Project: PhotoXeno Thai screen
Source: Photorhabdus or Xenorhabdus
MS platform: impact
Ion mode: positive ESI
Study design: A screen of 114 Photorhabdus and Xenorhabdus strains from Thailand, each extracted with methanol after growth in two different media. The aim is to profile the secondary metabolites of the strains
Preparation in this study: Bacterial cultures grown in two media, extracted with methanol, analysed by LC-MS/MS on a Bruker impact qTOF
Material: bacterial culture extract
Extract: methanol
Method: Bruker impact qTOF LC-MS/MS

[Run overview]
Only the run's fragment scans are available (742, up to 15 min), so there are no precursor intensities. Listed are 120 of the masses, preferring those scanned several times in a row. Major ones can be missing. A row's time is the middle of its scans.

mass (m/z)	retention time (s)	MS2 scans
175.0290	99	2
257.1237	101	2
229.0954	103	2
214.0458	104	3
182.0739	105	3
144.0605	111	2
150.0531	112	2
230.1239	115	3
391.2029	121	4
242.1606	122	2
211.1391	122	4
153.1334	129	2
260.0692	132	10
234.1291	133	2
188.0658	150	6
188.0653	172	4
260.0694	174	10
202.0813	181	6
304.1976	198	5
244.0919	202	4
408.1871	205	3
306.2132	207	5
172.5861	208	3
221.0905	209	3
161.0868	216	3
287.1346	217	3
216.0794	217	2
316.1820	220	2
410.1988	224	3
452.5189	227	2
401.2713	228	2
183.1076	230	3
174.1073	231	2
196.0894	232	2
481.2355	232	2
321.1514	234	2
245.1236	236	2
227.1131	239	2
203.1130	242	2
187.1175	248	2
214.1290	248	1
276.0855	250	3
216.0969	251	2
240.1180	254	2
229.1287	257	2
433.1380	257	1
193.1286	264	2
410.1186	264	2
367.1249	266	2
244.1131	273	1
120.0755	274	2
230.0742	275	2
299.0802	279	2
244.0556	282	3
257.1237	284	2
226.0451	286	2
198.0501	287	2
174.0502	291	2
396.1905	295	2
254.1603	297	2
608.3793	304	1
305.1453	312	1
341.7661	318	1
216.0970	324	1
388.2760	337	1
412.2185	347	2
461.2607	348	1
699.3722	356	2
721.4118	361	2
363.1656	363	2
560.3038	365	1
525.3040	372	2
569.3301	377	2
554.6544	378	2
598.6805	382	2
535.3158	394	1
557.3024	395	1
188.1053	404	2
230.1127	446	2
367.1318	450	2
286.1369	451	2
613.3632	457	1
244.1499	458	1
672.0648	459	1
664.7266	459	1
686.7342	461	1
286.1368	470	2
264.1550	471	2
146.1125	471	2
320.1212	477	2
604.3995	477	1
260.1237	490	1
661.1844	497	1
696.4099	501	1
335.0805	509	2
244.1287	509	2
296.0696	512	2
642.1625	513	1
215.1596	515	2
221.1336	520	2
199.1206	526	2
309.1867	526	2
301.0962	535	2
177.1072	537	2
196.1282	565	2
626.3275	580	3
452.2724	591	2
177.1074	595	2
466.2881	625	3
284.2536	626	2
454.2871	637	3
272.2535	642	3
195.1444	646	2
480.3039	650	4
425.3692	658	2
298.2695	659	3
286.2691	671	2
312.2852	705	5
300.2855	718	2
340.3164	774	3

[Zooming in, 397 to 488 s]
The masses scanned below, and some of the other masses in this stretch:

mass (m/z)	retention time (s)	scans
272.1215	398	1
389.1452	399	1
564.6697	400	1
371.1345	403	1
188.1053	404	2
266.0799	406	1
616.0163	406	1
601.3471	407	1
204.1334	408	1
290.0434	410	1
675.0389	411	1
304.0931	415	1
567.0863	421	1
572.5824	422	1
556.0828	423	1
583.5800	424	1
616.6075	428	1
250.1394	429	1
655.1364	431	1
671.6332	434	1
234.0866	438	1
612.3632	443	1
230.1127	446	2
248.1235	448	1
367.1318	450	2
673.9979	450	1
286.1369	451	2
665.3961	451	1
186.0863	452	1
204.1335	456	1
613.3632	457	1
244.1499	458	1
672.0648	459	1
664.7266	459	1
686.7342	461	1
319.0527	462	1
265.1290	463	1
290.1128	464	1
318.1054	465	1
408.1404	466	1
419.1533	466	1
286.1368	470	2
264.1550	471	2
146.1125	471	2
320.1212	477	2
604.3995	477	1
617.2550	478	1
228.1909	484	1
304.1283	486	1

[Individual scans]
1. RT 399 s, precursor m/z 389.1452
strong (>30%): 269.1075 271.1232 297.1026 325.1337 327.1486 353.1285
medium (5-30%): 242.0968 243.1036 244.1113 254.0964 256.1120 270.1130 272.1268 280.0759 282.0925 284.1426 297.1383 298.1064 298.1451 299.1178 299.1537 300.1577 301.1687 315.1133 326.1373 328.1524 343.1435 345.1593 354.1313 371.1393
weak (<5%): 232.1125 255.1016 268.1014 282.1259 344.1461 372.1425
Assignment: Reads as iron adduct ion (FeC16H31NO6+). Confidence 0.88.

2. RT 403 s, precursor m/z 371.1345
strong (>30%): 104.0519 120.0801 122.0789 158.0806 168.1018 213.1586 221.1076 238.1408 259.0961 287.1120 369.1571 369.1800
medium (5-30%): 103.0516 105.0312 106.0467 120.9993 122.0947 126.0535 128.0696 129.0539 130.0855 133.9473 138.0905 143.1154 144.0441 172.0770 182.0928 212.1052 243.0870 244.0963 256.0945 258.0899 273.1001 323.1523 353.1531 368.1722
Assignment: Low-mass fragments fit 122.0789 C4H12NO3+.

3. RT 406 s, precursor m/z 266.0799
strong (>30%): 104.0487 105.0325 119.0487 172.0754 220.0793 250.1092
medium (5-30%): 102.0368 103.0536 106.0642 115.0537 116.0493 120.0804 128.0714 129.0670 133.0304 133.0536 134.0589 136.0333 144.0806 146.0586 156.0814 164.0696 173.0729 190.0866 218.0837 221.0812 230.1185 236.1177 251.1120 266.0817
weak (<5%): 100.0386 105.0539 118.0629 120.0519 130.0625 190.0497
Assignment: Ranked ion formulas (unconfirmed): C16H12NO3+ 0.67; C13H16NO3S+ 0.14. If right, neutral C16H11NO3, [M+H]+. If C16H12NO3+: fragments: 190.0497 C10H8NO3+, 146.0586 C9H8NO+, 134.0589 C8H8NO+, 119.0487 C8H7O+, 118.0629 C8H8N+, 116.0493 C8H6N+, 115.0537 C9H7+, 105.0325 C7H5O+, 104.0487 C7H6N+, 103.0536 C8H7+, 100.0386 C4H6NO2+.

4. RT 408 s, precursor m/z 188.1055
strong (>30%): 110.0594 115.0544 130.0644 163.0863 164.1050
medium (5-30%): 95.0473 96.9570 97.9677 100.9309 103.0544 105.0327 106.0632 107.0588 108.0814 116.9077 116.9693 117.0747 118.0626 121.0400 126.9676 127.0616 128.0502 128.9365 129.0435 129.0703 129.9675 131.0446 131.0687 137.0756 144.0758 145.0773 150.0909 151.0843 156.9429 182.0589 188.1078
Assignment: Best ion formula, uncertain: C12H14NO+. Confidence 0.54.
Peak assignments: 188.1078: C12H14NO+ (precursor); 150.0909: C9H12NO+ loss of C3H2; 130.0644: C9H8N+ loss of C3H6O; 129.0703: C10H9+ loss of C2H5NO; 128.0502: C9H6N+ loss of C3H8O; 118.0626: C8H8N+ loss of C4H6O; 115.0544: C9H7+ loss of C3H7NO; 110.0594: C6H8NO+ loss of C6H6; 108.0814: C7H10N+ loss of C5H4O; 106.0632: C7H8N+ loss of C5H6O; 105.0327: C7H5O+ loss of C5H9N; 103.0544: C8H7+ loss of C4H7NO; 95.0473: C6H7O+ loss of C6H7N

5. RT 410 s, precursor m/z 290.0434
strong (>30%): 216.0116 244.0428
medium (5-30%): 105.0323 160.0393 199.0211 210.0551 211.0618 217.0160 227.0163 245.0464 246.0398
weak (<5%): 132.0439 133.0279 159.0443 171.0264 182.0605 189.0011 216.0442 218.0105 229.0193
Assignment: Likely formula C14H11NO4S ([M+H]+, ion C14H12NO4S+). Confidence 0.99. Likely class: Naphthalenes.
Peak assignments: 244.0428: C13H10NO2S+ loss of CH2O2; 227.0163: C13H7O2S+ loss of CH5NO2; 216.0116: C11H6NO2S+ loss of C3H6O2; 199.0211: C12H7OS+ loss of C2H5NO3; 160.0393: C9H6NO2+; 133.0279: C8H5O2+; 105.0323: C7H5O+
Structure candidates for C14H11NO4S [M+H]+, most likely first: O=C1C2=C(SCCC(C(=O)O)N2)C(=O)c2ccccc21 (in silico) 0.20; something else 0.80

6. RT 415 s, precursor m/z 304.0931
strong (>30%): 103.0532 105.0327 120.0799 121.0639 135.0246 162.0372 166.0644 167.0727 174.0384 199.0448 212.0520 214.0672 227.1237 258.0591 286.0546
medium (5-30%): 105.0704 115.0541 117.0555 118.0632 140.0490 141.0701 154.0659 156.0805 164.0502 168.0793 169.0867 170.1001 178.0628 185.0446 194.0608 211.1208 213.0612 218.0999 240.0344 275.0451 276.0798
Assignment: Ranked ion formulas (unconfirmed): C14H14N3O5+ 0.10.

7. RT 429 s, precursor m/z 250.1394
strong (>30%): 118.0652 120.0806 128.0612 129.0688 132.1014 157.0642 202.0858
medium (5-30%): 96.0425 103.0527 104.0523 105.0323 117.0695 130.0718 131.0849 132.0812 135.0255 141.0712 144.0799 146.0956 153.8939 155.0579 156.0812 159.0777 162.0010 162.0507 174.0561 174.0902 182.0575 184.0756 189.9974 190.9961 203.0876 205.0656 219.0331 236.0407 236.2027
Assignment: Ranked ion formulas (unconfirmed): C14H20NO3+ 0.18.

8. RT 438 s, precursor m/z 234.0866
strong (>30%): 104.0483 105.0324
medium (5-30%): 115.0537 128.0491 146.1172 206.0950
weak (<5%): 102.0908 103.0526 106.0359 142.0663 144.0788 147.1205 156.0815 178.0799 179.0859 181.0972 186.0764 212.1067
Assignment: Best ion formula, uncertain: C14H13NNaO+. This ion alone may not settle the call. Confidence 0.80.
Peak assignments: 206.0950: C13H13NNa+ loss of CO; 128.0491: C9H6N+; 115.0537: C9H7+; 105.0324: C7H5O+

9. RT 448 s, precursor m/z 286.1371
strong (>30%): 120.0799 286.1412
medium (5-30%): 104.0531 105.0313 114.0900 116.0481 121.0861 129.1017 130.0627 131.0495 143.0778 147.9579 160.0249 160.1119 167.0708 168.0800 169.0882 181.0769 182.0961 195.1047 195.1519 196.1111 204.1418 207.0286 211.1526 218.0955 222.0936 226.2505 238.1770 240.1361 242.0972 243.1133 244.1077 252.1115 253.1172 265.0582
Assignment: Ranked ion formulas (unconfirmed): C16H20N3S+ 0.08.

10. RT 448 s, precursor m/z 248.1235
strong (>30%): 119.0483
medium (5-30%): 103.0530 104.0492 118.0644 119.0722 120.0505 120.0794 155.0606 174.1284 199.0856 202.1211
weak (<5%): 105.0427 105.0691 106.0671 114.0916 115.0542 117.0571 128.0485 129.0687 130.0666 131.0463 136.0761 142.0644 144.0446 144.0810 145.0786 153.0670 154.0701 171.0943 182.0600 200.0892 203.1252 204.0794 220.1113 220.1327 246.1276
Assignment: Ranked ion formulas (unconfirmed): C9H18N3O5+ 0.13.

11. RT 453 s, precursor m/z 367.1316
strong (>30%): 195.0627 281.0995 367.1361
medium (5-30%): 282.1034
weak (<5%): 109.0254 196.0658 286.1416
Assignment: The ion is C16H24NaO8+. Confidence 0.97.

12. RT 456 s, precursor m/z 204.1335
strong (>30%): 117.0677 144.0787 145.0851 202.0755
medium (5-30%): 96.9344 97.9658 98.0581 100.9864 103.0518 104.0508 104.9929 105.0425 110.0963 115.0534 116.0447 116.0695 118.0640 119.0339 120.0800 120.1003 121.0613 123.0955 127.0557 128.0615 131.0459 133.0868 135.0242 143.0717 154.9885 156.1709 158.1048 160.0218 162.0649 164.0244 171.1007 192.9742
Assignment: Low-mass fragments fit 120.1003 C5H14NO2+, 116.0695 C5H10NO2+, 110.0963 C7H12N+.

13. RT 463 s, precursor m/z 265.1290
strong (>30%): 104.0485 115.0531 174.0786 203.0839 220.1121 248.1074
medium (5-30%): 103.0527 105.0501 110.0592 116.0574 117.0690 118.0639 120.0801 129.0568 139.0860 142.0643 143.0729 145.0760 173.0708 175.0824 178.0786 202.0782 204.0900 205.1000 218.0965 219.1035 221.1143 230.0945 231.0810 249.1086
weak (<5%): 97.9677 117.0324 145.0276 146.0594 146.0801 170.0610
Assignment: Likely formula C17H16N2O ([M+H]+, ion C17H17N2O+). Confidence 0.97.
Peak assignments: 248.1074: C17H14NO+ loss of NH3; 230.0945: C17H12N+ loss of H2O + NH3; 220.1121: C16H14N+ loss of CH3NO; 218.0965: C16H12N+ loss of CH5NO; 205.1000: C16H13+ loss of CH4N2O; 203.0839: C16H11+ loss of CH6N2O; 173.0708: C10H9N2O+ loss of C7H8; 145.0760: C9H9N2+; 142.0643: C10H8N+; 139.0860: C7H11N2O+; 118.0639: C8H8N+; 117.0690: C9H9+; 117.0324: C8H5O+; 115.0531: C9H7+; 110.0592: C6H8NO+; 104.0485: C7H6N+; 103.0527: C8H7+

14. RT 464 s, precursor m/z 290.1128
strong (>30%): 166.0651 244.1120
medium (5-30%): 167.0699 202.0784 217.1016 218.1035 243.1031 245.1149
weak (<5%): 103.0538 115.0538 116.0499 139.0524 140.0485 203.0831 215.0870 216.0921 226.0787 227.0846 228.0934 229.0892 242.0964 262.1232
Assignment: Reads as calcium adduct ion (CaC15H22O3+). Confidence 0.67.

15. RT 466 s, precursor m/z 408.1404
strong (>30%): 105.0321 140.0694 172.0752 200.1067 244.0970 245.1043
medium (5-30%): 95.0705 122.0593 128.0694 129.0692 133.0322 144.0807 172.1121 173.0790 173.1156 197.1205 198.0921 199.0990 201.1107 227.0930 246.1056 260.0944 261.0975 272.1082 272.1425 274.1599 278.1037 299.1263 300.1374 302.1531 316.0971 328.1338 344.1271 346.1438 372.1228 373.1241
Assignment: Likely formula C23H21NO6 ([M+H]+, ion C23H22NO6+). Confidence 0.74.
Peak assignments: 372.1228: C23H18NO4+ loss of 2 H2O; 346.1438: C22H20NO3+ loss of CH2O3; 344.1271: C22H18NO3+ loss of CH2O2 + H2O; 328.1338: C22H18NO2+ loss of CH4O4; 316.0971: C20H14NO3+ loss of C3H8O3; 302.1531: C21H20NO+; 300.1374: C21H18NO+; 299.1263: C18H19O4+; 278.1037: C14H16NO5+; 274.1599: C20H20N+; 272.1425: C20H18N+; 244.0970: C14H14NO3+; 200.1067: C13H14NO+; 198.0921: C13H12NO+; 172.1121: C12H14N+; 172.0752: C11H10NO+; 140.0694: C7H10NO2+; 129.0692: C10H9+; 128.0694: C6H10NO2+; 122.0593: C7H8NO+; 105.0321: C7H5O+

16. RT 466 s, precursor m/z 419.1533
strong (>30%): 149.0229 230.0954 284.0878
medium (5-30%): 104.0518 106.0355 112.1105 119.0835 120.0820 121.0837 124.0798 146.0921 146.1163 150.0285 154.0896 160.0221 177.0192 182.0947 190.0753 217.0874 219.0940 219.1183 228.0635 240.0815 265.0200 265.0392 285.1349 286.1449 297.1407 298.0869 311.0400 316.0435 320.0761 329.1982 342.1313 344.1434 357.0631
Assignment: Low-mass fragments fit 121.0837 C5H13O3+, 112.1105 C7H14N+.

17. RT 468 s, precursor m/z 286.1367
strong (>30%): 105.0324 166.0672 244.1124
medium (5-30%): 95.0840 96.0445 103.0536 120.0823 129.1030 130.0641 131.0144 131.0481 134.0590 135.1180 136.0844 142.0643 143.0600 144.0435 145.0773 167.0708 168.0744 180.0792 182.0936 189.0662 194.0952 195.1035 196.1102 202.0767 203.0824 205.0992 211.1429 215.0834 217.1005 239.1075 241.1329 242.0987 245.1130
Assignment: The ion is C15H21NNaO3+. This ion alone may not settle the call.

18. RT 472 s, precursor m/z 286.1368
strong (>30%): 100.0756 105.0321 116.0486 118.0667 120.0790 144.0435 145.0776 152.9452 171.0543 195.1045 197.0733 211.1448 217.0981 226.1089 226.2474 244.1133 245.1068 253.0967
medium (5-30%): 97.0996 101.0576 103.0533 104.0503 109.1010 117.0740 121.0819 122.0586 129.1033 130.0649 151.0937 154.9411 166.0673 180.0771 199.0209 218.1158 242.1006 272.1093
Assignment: Best ion formula, uncertain: C15H21NNaO3+. This ion alone may not settle the call.

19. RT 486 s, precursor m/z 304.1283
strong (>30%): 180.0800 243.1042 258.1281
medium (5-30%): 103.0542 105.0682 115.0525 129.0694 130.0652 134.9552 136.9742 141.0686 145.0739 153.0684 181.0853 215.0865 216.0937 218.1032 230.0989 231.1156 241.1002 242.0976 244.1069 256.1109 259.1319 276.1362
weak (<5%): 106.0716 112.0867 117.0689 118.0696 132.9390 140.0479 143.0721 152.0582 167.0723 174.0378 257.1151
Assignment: Reads as calcium adduct ion (CaC14H25O3Na+). Confidence 0.51.

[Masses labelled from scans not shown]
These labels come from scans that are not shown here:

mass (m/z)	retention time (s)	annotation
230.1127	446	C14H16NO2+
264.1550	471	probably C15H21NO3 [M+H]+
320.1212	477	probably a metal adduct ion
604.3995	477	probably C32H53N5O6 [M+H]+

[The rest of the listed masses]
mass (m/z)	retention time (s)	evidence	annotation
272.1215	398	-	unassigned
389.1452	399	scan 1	probably an iron adduct ion
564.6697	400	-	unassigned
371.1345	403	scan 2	unassigned
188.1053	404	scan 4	tentatively C12H14NO+
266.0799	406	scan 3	unassigned
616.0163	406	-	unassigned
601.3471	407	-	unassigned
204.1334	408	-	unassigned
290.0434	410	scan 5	probably C14H11NO4S [M+H]+
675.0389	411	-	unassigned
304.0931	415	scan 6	unassigned
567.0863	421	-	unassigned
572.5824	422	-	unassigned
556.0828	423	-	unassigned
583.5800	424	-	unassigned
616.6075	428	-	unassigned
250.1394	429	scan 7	unassigned
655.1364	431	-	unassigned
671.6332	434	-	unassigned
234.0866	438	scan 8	tentatively C14H13NNaO+
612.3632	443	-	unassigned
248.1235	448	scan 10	unassigned
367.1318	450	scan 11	C16H24NaO8+
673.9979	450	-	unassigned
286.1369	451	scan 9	unassigned
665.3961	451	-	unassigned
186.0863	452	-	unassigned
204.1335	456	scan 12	unassigned
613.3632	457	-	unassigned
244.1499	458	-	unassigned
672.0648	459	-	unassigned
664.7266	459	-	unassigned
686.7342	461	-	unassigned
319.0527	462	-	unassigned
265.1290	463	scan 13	probably C17H16N2O [M+H]+
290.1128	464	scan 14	probably a calcium adduct ion
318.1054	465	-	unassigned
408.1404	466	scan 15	probably C23H21NO6 [M+H]+
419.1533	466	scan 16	unassigned
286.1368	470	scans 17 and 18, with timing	probably [M+Na]+ of the molecule that gives 264.1550 (C15H21NO3)
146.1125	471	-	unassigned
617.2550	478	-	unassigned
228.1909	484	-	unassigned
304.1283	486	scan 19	probably a calcium adduct ion

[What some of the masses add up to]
- At 471 s, 2 masses probably come from one molecule, C15H21NO3: 264.1550 [M+H]+ and 286.1368 [M+Na]+.